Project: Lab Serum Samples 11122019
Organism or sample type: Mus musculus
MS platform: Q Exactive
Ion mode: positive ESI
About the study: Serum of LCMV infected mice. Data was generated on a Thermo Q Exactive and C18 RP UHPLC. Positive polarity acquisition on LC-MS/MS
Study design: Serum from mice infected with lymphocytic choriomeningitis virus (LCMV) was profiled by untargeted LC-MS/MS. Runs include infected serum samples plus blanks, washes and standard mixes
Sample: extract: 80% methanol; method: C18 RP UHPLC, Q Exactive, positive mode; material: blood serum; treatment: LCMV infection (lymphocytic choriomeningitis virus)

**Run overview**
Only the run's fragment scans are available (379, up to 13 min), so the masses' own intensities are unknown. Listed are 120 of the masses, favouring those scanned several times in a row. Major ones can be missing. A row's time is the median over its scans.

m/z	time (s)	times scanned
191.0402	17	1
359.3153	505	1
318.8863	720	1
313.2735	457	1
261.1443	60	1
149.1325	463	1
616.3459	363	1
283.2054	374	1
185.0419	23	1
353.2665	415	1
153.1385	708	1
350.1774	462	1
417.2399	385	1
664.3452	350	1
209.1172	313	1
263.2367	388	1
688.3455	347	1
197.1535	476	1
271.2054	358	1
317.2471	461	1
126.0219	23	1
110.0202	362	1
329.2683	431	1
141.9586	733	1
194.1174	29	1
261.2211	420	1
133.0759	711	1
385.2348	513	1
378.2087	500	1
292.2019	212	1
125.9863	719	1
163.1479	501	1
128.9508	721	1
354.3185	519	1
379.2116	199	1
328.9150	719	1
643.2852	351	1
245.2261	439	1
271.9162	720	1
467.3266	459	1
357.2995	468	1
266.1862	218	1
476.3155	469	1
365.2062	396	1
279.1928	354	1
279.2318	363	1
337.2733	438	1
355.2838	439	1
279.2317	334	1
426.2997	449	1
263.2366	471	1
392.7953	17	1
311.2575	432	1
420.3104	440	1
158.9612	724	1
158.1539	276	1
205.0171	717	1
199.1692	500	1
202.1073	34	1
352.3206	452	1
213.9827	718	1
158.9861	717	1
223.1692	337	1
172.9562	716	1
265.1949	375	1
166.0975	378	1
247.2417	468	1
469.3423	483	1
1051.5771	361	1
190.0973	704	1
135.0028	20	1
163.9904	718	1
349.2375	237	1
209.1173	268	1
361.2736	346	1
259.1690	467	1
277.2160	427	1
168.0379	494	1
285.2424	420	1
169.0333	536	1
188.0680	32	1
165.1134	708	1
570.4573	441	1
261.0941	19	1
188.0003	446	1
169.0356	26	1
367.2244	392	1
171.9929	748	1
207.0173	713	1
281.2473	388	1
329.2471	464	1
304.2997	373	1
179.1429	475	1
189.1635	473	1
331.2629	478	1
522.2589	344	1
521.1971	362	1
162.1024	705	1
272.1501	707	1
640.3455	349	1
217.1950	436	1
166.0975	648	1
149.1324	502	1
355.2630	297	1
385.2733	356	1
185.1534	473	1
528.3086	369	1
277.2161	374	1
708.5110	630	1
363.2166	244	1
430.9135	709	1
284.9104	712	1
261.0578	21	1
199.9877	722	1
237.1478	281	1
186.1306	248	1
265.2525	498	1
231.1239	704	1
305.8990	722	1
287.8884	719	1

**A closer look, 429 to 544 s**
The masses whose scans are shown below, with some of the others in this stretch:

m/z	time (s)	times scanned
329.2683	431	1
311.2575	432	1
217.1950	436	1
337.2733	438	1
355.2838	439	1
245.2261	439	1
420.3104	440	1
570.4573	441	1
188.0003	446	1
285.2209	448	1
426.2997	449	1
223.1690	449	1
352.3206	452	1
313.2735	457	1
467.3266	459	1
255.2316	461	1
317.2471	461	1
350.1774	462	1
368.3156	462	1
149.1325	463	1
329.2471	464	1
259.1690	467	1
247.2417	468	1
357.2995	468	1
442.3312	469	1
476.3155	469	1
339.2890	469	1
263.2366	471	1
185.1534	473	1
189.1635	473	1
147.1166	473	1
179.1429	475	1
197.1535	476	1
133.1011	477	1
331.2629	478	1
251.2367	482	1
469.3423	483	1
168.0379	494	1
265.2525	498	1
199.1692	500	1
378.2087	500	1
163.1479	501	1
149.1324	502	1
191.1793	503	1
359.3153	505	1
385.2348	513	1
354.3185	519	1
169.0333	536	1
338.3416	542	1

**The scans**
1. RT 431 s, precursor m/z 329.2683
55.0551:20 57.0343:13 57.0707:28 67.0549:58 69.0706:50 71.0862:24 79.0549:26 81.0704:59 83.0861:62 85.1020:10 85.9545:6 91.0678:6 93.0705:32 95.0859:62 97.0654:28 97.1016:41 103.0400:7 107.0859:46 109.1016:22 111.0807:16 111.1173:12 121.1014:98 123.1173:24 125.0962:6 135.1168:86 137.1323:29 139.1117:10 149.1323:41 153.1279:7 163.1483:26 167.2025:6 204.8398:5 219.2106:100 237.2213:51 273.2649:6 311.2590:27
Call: C19H37O4+; most likely C19H36O4 as [M+H]+. No structure assigned. Confidence 0.96.
Annotated peaks:
55.0551 C4H7+
57.0343 C3H5O+
57.0707 C4H9+
67.0549 C5H7+
69.0706 C5H9+
71.0862 C5H11+
79.0549 C6H7+
81.0704 C6H9+
83.0861 C6H11+
85.1020 C6H13+
93.0705 C7H9+
95.0859 C7H11+
97.0654 C6H9O+
97.1016 C7H13+
103.0400 C4H7O3+
107.0859 C8H11+
109.1016 C8H13+
111.0807 C7H11O+
111.1173 C8H15+
121.1014 C9H13+
123.1173 C9H15+
125.0962 C8H13O+
135.1168 C10H15+
137.1323 C10H17+ loss of C9H20O4
139.1117 C9H15O+ loss of C10H22O3
149.1323 C11H17+
153.1279 C10H17O+ loss of C9H20O3
163.1483 C12H19+
219.2106 C16H27+
237.2213 C16H29O+ loss of C3H8O3
311.2590 C19H35O3+ loss of H2O

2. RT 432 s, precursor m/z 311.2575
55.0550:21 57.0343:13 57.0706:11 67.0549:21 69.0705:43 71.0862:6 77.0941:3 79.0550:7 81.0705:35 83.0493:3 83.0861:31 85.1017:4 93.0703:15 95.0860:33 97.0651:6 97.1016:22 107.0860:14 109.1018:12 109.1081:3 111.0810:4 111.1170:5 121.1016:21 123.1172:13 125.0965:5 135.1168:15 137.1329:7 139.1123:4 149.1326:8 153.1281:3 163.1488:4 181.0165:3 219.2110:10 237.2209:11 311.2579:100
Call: Comes out with scan 1, and together they fit one molecule, C19H36O4, as [M+H]+ there and [M+H-H2O]+ here. So this ion is probably C19H35O3+.
Annotated peaks:
55.0550 C4H7+
57.0343 C3H5O+
57.0706 C4H9+
67.0549 C5H7+
69.0705 C5H9+
71.0862 C5H11+
79.0550 C6H7+
81.0705 C6H9+
83.0493 C5H7O+
83.0861 C6H11+
85.1017 C6H13+
93.0703 C7H9+
95.0860 C7H11+
97.0651 C6H9O+
97.1016 C7H13+
107.0860 C8H11+
109.1018 C8H13+
111.0810 C7H11O+
111.1170 C8H15+
121.1016 C9H13+ loss of C10H22O3
123.1172 C9H15+ loss of C10H20O3
125.0965 C8H13O+ loss of C11H22O2
135.1168 C10H15+ loss of C9H20O3
137.1329 C10H17+ loss of C9H18O3
139.1123 C9H15O+ loss of C10H20O2
149.1326 C11H17+ loss of C8H18O3
153.1281 C10H17O+ loss of C9H18O2
163.1488 C12H19+ loss of C7H16O3
219.2110 C16H27+ loss of C3H8O3
237.2209 C16H29O+ loss of C3H6O2
311.2579 precursor

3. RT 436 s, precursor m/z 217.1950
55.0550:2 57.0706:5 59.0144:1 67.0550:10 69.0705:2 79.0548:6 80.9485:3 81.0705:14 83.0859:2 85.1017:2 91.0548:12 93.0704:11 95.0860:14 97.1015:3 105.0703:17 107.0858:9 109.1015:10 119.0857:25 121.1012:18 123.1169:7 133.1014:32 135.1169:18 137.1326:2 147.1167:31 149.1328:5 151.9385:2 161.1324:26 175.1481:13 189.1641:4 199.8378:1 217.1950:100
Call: Composition C16H25+; not identified further. Confidence 1.00.
Annotated peaks:
55.0550 C4H7+ loss of C12H18
57.0706 C4H9+ loss of C12H16
67.0550 C5H7+ loss of C11H18
69.0705 C5H9+ loss of C11H16
79.0548 C6H7+ loss of C10H18
81.0705 C6H9+ loss of C10H16
83.0859 C6H11+ loss of C10H14
85.1017 C6H13+ loss of C10H12
91.0548 C7H7+ loss of C9H18
93.0704 C7H9+ loss of C9H16
95.0860 C7H11+ loss of C9H14
97.1015 C7H13+ loss of C9H12
105.0703 C8H9+ loss of C8H16
107.0858 C8H11+ loss of C8H14
109.1015 C8H13+ loss of C8H12
119.0857 C9H11+ loss of C7H14
121.1012 C9H13+ loss of C7H12
123.1169 C9H15+ loss of C7H10
133.1014 C10H13+ loss of C6H12
135.1169 C10H15+ loss of C6H10
137.1326 C10H17+ loss of C6H8
147.1167 C11H15+ loss of C5H10
149.1328 C11H17+ loss of C5H8
161.1324 C12H17+ loss of C4H8
175.1481 C13H19+ loss of C3H6
189.1641 C14H21+ loss of C2H4
217.1950 precursor

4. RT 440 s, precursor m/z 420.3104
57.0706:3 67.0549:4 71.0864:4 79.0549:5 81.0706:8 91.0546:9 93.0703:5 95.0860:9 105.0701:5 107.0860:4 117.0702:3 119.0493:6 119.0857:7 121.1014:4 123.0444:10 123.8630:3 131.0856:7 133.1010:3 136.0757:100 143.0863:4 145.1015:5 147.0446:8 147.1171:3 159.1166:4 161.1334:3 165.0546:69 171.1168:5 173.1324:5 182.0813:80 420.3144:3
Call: Putatively Tyr-C16:0 (C25H41NO4, [M+H]+): C(CCCCCCCCCCCCC)CC(=O)NC(Cc1ccc(O)cc1)C(=O)O The spectrum does not place double bonds or branches.
Annotated peaks:
57.0706 C4H9+
67.0549 C5H7+
71.0864 C5H11+
81.0706 C6H9+
91.0546 C7H7+
93.0703 C7H9+
95.0860 C7H11+
105.0701 C8H9+
107.0860 C8H11+
119.0493 C8H7O+
119.0857 C9H11+
121.1014 C9H13+
123.0444 C7H7O2+
131.0856 C10H11+
133.1010 C10H13+
136.0757 C8H10NO+
145.1015 C11H13+
147.0446 C9H7O2+
147.1171 C11H15+
159.1166 C12H15+
161.1334 C12H17+
165.0546 C9H9O3+
171.1168 C13H15+
173.1324 C13H17+
182.0813 C9H12NO3+
420.3144 precursor

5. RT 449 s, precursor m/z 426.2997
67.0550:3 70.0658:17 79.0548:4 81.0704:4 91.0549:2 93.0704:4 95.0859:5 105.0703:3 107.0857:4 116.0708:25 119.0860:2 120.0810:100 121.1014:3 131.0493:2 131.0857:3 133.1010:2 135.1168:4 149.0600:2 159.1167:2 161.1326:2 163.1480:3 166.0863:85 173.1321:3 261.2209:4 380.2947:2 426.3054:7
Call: C27H40NO3+; most likely C27H39NO3 as [M+H]+. No structure assigned. Confidence 0.94. Class: Carboxylic acids and derivatives.
Annotated peaks:
70.0658 C4H8N+
93.0704 C7H9+
95.0859 C7H11+
116.0708 C5H10NO2+
120.0810 C8H10N+
166.0863 C9H12NO2+
426.3054 precursor

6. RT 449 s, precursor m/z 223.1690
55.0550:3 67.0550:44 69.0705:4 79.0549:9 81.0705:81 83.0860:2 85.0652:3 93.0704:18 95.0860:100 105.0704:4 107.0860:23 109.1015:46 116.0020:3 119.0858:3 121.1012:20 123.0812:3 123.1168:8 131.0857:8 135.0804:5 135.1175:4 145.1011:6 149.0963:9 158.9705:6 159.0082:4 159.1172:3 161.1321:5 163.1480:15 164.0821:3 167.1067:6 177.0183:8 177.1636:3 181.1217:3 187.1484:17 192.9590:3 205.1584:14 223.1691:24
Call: Composition C14H23O2+; not identified further. Confidence 1.00.
Annotated peaks:
67.0550 C5H7+ loss of C9H16O2
69.0705 C5H9+ loss of C9H14O2
79.0549 C6H7+ loss of C8H16O2
81.0705 C6H9+ loss of C8H14O2
93.0704 C7H9+ loss of C7H14O2
95.0860 C7H11+ loss of C7H12O2
107.0860 C8H11+ loss of C6H12O2
109.1015 C8H13+ loss of C6H10O2
121.1012 C9H13+ loss of C5H10O2
123.1168 C9H15+ loss of C5H8O2
135.0804 C9H11O+ loss of C5H12O
145.1011 C11H13+
149.0963 C10H13O+ loss of C4H10O
161.1321 C12H17+ loss of C2H6O2
163.1480 C12H19+ loss of C2H4O2
167.1067 C10H15O2+ loss of C4H8
187.1484 C14H19+ loss of 2 H2O
205.1584 C14H21O+ loss of H2O
223.1691 precursor

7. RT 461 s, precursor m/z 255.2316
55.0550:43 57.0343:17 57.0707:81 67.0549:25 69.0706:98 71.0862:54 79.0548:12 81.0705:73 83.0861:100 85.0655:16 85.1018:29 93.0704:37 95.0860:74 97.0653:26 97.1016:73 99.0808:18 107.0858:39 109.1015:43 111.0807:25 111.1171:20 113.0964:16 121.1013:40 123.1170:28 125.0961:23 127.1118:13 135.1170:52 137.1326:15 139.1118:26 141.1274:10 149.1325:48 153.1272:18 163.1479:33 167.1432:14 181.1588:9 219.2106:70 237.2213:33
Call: Composition C16H31O2+; not identified further. Confidence 1.00.
Annotated peaks:
55.0550 C4H7+
57.0343 C3H5O+ loss of C13H26O
57.0707 C4H9+ loss of C12H22O2
67.0549 C5H7+ loss of C11H24O2
69.0706 C5H9+ loss of C11H22O2
71.0862 C5H11+ loss of C11H20O2
79.0548 C6H7+
81.0705 C6H9+ loss of C10H22O2
83.0861 C6H11+ loss of C10H20O2
85.0655 C5H9O+ loss of C11H22O
85.1018 C6H13+ loss of C10H18O2
93.0704 C7H9+
95.0860 C7H11+ loss of C9H20O2
97.0653 C6H9O+ loss of C10H22O
97.1016 C7H13+ loss of C9H18O2
99.0808 C6H11O+ loss of C10H20O
107.0858 C8H11+
109.1015 C8H13+ loss of C8H18O2
111.0807 C7H11O+ loss of C9H20O
111.1171 C8H15+ loss of C8H16O2
113.0964 C7H13O+ loss of C9H18O
121.1013 C9H13+
123.1170 C9H15+ loss of C7H16O2
125.0961 C8H13O+ loss of C8H18O
127.1118 C8H15O+ loss of C8H16O
135.1170 C10H15+
137.1326 C10H17+ loss of C6H14O2
139.1118 C9H15O+ loss of C7H16O
141.1274 C9H17O+ loss of C7H14O
153.1272 C10H17O+ loss of C6H14O
167.1432 C11H19O+ loss of C5H12O
181.1588 C12H21O+ loss of C4H10O
219.2106 C16H27+ loss of 2 H2O
237.2213 C16H29O+ loss of H2O

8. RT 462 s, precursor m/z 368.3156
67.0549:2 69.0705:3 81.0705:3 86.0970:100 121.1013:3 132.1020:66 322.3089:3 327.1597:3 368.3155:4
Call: [M+H]+ of FA 16:1 amide of leucine, C22H41NO3. Confidence 0.94.
Annotated peaks:
86.0970 C5H12N+
132.1020 C6H14NO2+
368.3155 precursor

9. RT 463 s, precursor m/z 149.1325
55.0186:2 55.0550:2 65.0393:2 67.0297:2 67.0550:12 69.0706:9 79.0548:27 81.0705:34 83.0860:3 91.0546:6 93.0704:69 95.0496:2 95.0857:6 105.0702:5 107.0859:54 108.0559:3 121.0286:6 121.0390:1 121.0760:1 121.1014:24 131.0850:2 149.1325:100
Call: Composition C11H17+; not identified further. Confidence 1.00.
Annotated peaks:
67.0550 C5H7+ loss of C6H10
69.0706 C5H9+ loss of C6H8
79.0548 C6H7+ loss of C5H10
81.0705 C6H9+ loss of C5H8
83.0860 C6H11+ loss of C5H6
91.0546 C7H7+ loss of C4H10
93.0704 C7H9+ loss of C4H8
95.0857 C7H11+ loss of C4H6
105.0702 C8H9+ loss of C3H8
107.0859 C8H11+ loss of C3H6
121.1014 C9H13+ loss of C2H4
149.1325 precursor

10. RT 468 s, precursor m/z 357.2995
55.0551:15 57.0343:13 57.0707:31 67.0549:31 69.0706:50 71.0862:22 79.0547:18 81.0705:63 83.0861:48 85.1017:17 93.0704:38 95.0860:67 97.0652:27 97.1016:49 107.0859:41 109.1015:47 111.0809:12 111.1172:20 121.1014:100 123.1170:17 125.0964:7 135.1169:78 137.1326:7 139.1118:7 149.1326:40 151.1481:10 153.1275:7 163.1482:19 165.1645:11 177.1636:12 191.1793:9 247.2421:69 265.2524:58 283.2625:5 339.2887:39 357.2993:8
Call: A weak lead: MG 18:1, C21H40O4, [M+H]+. Confidence 0.51.
Annotated peaks:
55.0551 C4H7+
57.0343 C3H5O+
57.0707 C4H9+
67.0549 C5H7+
69.0706 C5H9+
71.0862 C5H11+
79.0547 C6H7+
81.0705 C6H9+
83.0861 C6H11+
85.1017 C6H13+
93.0704 C7H9+
95.0860 C7H11+
97.0652 C6H9O+
97.1016 C7H13+
107.0859 C8H11+
109.1015 C8H13+
111.0809 C7H11O+
111.1172 C8H15+
121.1014 C9H13+
123.1170 C9H15+
125.0964 C8H13O+
135.1169 C10H15+
137.1326 C10H17+
139.1118 C9H15O+
149.1326 C11H17+
151.1481 C11H19+
153.1275 C10H17O+
163.1482 C12H19+
165.1645 C12H21+ loss of C9H20O4
177.1636 C13H21+
191.1793 C14H23+
247.2421 C18H31+
265.2524 C18H33O+ loss of C3H8O3
357.2993 precursor

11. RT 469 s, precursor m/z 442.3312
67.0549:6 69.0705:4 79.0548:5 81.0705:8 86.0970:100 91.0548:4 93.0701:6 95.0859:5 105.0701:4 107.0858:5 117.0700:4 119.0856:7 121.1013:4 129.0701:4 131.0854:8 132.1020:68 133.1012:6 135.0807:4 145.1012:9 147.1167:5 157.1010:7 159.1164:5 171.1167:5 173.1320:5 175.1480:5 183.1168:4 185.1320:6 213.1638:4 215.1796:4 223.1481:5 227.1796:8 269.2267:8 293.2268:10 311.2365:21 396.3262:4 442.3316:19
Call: C28H44NO3+; most likely C28H43NO3 as [M+H]+. No structure assigned. Confidence 0.94.
Annotated peaks:
67.0549 C5H7+
79.0548 C6H7+
81.0705 C6H9+
86.0970 C5H12N+
91.0548 C7H7+
93.0701 C7H9+
95.0859 C7H11+
105.0701 C8H9+
107.0858 C8H11+
117.0700 C9H9+
119.0856 C9H11+
121.1013 C9H13+
129.0701 C10H9+
131.0854 C10H11+
132.1020 C6H14NO2+
133.1012 C10H13+
145.1012 C11H13+
147.1167 C11H15+
157.1010 C12H13+
159.1164 C12H15+
171.1167 C13H15+
173.1320 C13H17+
175.1480 C13H19+
185.1320 C14H17+
213.1638 C16H21+
215.1796 C16H23+
223.1481 C17H19+
227.1796 C17H23+
269.2267 C20H29+ loss of C8H15NO3
293.2268 C22H29+ loss of C6H15NO3
442.3316 precursor

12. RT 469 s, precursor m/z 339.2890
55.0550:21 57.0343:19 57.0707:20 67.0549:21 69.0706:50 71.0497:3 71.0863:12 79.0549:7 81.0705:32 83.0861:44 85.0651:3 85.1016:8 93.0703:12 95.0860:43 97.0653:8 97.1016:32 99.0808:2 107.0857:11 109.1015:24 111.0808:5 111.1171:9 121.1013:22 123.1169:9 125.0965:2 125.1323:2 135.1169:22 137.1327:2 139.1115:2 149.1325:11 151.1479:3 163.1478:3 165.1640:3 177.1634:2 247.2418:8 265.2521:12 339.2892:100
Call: Comes out with scan 10, and the two masses fit one molecule, C21H40O4, as [M+H]+ there and [M+H-H2O]+ here. The ion is then C21H39O3+.
Annotated peaks:
55.0550 C4H7+
57.0343 C3H5O+
57.0707 C4H9+
67.0549 C5H7+
69.0706 C5H9+
71.0497 C4H7O+
71.0863 C5H11+
79.0549 C6H7+
81.0705 C6H9+
83.0861 C6H11+
85.0651 C5H9O+
85.1016 C6H13+
93.0703 C7H9+
95.0860 C7H11+
97.0653 C6H9O+
97.1016 C7H13+
99.0808 C6H11O+
107.0857 C8H11+
109.1015 C8H13+
111.0808 C7H11O+
111.1171 C8H15+
121.1013 C9H13+
123.1169 C9H15+
125.0965 C8H13O+
125.1323 C9H17+
135.1169 C10H15+
137.1327 C10H17+
139.1115 C9H15O+
149.1325 C11H17+ loss of C10H22O3
151.1479 C11H19+ loss of C10H20O3
163.1478 C12H19+ loss of C9H20O3
165.1640 C12H21+ loss of C9H18O3
177.1634 C13H21+ loss of C8H18O3
247.2418 C18H31+ loss of C3H8O3
339.2892 precursor

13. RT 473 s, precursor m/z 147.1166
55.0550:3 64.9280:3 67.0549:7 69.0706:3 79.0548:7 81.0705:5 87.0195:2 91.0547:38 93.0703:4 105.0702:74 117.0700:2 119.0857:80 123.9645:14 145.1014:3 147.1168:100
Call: Composition C11H15+; not identified further. Confidence 1.00.
Annotated peaks:
67.0549 C5H7+ loss of C6H8
79.0548 C6H7+ loss of C5H8
81.0705 C6H9+ loss of C5H6
91.0547 C7H7+ loss of C4H8
93.0703 C7H9+ loss of C4H6
105.0702 C8H9+ loss of C3H6
119.0857 C9H11+ loss of C2H4
147.1168 precursor

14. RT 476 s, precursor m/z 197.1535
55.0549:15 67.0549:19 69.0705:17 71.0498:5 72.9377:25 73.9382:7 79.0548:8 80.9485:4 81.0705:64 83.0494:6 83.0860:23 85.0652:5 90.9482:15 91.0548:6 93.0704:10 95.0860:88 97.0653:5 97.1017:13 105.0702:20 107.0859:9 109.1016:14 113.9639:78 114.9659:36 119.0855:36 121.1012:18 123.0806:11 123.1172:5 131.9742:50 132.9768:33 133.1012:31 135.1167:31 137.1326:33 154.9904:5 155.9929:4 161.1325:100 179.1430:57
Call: Composition C12H21O2+; not identified further. Confidence 1.00.
Annotated peaks:
55.0549 C4H7+ loss of C8H14O2
67.0549 C5H7+ loss of C7H14O2
69.0705 C5H9+ loss of C7H12O2
71.0498 C4H7O+ loss of C8H14O
79.0548 C6H7+ loss of C6H14O2
81.0705 C6H9+ loss of C6H12O2
83.0494 C5H7O+ loss of C7H14O
83.0860 C6H11+ loss of C6H10O2
85.0652 C5H9O+ loss of C7H12O
91.0548 C7H7+
93.0704 C7H9+ loss of C5H12O2
95.0860 C7H11+ loss of C5H10O2
97.0653 C6H9O+ loss of C6H12O
97.1017 C7H13+ loss of C5H8O2
105.0702 C8H9+
107.0859 C8H11+ loss of C4H10O2
109.1016 C8H13+ loss of C4H8O2
119.0855 C9H11+
121.1012 C9H13+ loss of C3H8O2
123.0806 C8H11O+ loss of C4H10O
123.1172 C9H15+ loss of C3H6O2
133.1012 C10H13+
135.1167 C10H15+ loss of C2H6O2
137.1326 C10H17+ loss of C2H4O2
161.1325 C12H17+ loss of 2 H2O
179.1430 C12H19O+ loss of H2O

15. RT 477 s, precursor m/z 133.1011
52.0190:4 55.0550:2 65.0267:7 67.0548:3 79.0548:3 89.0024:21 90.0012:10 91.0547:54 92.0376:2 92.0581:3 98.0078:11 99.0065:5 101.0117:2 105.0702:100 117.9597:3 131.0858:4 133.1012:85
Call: Composition C10H13+; not identified further. Confidence 1.00.
Annotated peaks:
91.0547 C7H7+ loss of C3H6
105.0702 C8H9+ loss of C2H4
133.1012 precursor

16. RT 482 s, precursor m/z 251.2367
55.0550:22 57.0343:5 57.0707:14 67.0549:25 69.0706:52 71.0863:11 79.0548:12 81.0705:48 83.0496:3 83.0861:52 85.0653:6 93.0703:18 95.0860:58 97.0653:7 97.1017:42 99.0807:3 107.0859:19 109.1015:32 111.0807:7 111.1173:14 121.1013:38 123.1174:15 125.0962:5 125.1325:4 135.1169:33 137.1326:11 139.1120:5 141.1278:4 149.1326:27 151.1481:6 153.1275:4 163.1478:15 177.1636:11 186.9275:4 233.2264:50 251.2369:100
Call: Composition C17H31O+; not identified further. Confidence 1.00.
Annotated peaks:
55.0550 C4H7+ loss of C13H24O
57.0343 C3H5O+ loss of C14H26
57.0707 C4H9+ loss of C13H22O
67.0549 C5H7+ loss of C12H24O
69.0706 C5H9+ loss of C12H22O
71.0863 C5H11+ loss of C12H20O
79.0548 C6H7+ loss of C11H24O
81.0705 C6H9+ loss of C11H22O
83.0496 C5H7O+ loss of C12H24
83.0861 C6H11+ loss of C11H20O
85.0653 C5H9O+ loss of C12H22
93.0703 C7H9+ loss of C10H22O
95.0860 C7H11+ loss of C10H20O
97.0653 C6H9O+ loss of C11H22
97.1017 C7H13+ loss of C10H18O
99.0807 C6H11O+ loss of C11H20
107.0859 C8H11+ loss of C9H20O
109.1015 C8H13+ loss of C9H18O
111.0807 C7H11O+ loss of C10H20
111.1173 C8H15+ loss of C9H16O
121.1013 C9H13+ loss of C8H18O
123.1174 C9H15+ loss of C8H16O
125.0962 C8H13O+ loss of C9H18
125.1325 C9H17+ loss of C8H14O
135.1169 C10H15+ loss of C7H16O
137.1326 C10H17+ loss of C7H14O
139.1120 C9H15O+ loss of C8H16
141.1278 C9H17O+ loss of C8H14
149.1326 C11H17+ loss of C6H14O
151.1481 C11H19+ loss of C6H12O
153.1275 C10H17O+ loss of C7H14
163.1478 C12H19+ loss of C5H12O
177.1636 C13H21+ loss of C4H10O
233.2264 C17H29+ loss of H2O
251.2369 precursor

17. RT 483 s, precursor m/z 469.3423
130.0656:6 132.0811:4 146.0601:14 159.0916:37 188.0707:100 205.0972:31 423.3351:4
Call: C29H45N2O3+; most likely C29H44N2O3 as [M+H]+. No structure assigned. Confidence 0.99.
Annotated peaks:
130.0656 C9H8N+
146.0601 C9H8NO+
159.0916 C10H11N2+
188.0707 C11H10NO2+
205.0972 C11H13N2O2+

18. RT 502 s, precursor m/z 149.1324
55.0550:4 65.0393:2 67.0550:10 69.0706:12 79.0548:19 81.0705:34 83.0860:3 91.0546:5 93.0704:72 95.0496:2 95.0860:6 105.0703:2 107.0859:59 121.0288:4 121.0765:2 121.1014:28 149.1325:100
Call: Composition C11H17+; not identified further. Confidence 1.00.
Annotated peaks:
55.0550 C4H7+ loss of C7H10
67.0550 C5H7+ loss of C6H10
69.0706 C5H9+ loss of C6H8
79.0548 C6H7+ loss of C5H10
81.0705 C6H9+ loss of C5H8
91.0546 C7H7+ loss of C4H10
93.0704 C7H9+ loss of C4H8
95.0860 C7H11+ loss of C4H6
107.0859 C8H11+ loss of C3H6
121.1014 C9H13+ loss of C2H4
149.1325 precursor

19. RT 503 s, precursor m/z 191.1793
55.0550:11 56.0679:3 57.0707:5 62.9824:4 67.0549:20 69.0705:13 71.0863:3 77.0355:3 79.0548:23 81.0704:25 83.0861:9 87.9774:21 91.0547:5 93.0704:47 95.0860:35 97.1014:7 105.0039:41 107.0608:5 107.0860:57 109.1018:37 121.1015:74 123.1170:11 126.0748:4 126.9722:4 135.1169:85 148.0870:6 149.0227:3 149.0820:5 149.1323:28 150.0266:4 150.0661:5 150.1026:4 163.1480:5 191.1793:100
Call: Composition C14H23+; not identified further. Confidence 1.00.
Annotated peaks:
55.0550 C4H7+ loss of C10H16
57.0707 C4H9+ loss of C10H14
67.0549 C5H7+ loss of C9H16
69.0705 C5H9+ loss of C9H14
79.0548 C6H7+ loss of C8H16
81.0704 C6H9+ loss of C8H14
83.0861 C6H11+ loss of C8H12
91.0547 C7H7+ loss of C7H16
93.0704 C7H9+ loss of C7H14
95.0860 C7H11+ loss of C7H12
97.1014 C7H13+ loss of C7H10
107.0860 C8H11+ loss of C6H12
109.1018 C8H13+ loss of C6H10
121.1015 C9H13+ loss of C5H10
123.1170 C9H15+ loss of C5H8
135.1169 C10H15+ loss of C4H8
149.1323 C11H17+ loss of C3H6
163.1480 C12H19+ loss of C2H4
191.1793 precursor

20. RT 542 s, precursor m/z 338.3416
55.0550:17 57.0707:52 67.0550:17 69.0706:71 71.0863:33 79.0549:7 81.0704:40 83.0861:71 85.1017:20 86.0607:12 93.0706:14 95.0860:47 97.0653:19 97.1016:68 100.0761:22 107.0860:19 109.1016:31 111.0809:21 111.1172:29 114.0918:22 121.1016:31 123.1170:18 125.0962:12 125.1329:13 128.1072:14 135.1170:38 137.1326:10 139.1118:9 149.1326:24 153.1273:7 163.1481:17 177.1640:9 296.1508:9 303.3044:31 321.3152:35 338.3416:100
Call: [M+H]+ of FA 22:1 amide, C22H43NO; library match, given at the level the spectrum supports.
Annotated peaks:
55.0550 C4H7+
57.0707 C4H9+
67.0550 C5H7+
69.0706 C5H9+
71.0863 C5H11+
79.0549 C6H7+
81.0704 C6H9+
83.0861 C6H11+
85.1017 C6H13+
86.0607 C4H8NO+
93.0706 C7H9+
95.0860 C7H11+
97.0653 C6H9O+
97.1016 C7H13+
100.0761 C5H10NO+
107.0860 C8H11+
109.1016 C8H13+
111.0809 C7H11O+
111.1172 C8H15+
114.0918 C6H12NO+
121.1016 C9H13+
123.1170 C9H15+
125.0962 C8H13O+
125.1329 C9H17+
128.1072 C7H14NO+
135.1170 C10H15+
137.1326 C10H17+
139.1118 C9H15O+ loss of C13H29N
149.1326 C11H17+
163.1481 C12H19+
177.1640 C13H21+
303.3044 C22H39+ loss of H2O + NH3
321.3152 C22H41O+ loss of NH3
338.3416 precursor

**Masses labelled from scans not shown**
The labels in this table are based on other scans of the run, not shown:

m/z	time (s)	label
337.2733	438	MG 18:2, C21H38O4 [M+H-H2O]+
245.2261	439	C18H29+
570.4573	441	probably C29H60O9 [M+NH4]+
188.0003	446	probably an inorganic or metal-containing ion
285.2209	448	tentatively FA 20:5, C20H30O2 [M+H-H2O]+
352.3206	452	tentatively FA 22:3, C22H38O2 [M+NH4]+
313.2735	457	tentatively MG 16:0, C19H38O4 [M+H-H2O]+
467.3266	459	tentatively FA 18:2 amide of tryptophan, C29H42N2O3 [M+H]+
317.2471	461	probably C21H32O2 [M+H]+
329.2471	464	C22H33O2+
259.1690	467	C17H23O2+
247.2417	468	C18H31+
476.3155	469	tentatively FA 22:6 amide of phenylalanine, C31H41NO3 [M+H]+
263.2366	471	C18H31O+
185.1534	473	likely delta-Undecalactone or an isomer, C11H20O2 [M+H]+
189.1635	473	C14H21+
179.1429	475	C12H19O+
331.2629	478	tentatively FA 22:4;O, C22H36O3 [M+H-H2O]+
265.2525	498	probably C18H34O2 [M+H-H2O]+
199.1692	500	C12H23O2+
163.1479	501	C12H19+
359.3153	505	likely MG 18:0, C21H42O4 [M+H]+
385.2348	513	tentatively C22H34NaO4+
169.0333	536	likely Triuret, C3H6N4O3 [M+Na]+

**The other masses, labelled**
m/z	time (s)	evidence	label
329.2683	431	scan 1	probably C19H36O4 [M+H]+
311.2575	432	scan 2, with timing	probably [M+H-H2O]+ of the molecule that gives 329.2683 (C19H36O4)
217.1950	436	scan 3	C16H25+
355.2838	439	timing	probably [M+H]+ of the molecule that gives 337.2733 (MG 18:2)
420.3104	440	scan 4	putatively Tyr-C16:0 or an isomer, C25H41NO4 [M+H]+
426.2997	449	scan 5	probably C27H39NO3 [M+H]+
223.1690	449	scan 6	C14H23O2+
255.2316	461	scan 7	C16H31O2+
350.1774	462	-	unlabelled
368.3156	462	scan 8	FA 16:1 amide of leucine, C22H41NO3 [M+H]+
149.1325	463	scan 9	C11H17+
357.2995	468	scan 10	tentatively MG 18:1, C21H40O4 [M+H]+
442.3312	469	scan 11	probably C28H43NO3 [M+H]+
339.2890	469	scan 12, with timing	probably [M+H-H2O]+ of the molecule that gives 357.2995 (tentatively MG 18:1)
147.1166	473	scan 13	C11H15+
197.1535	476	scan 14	C12H21O2+
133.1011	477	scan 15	C10H13+
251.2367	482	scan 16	C17H31O+
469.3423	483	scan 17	probably C29H44N2O3 [M+H]+
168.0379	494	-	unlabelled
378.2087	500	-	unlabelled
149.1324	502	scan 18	C11H17+
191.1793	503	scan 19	C14H23+
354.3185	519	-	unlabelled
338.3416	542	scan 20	putatively FA 22:1 amide, C22H43NO [M+H]+, usually a lab contaminant

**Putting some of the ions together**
- At 431 s, 2 masses probably come from one molecule, C19H36O4: 329.2683 [M+H]+ and 311.2575 [M+H-H2O]+.
- At 438 s, 2 masses probably come from one molecule, MG 18:2 (C21H38O4): 337.2733 [M+H-H2O]+ and 355.2838 [M+H]+.
- At 468 s, 2 masses probably come from one molecule, tentatively MG 18:1 (C21H40O4): 357.2995 [M+H]+ and 339.2890 [M+H-H2O]+.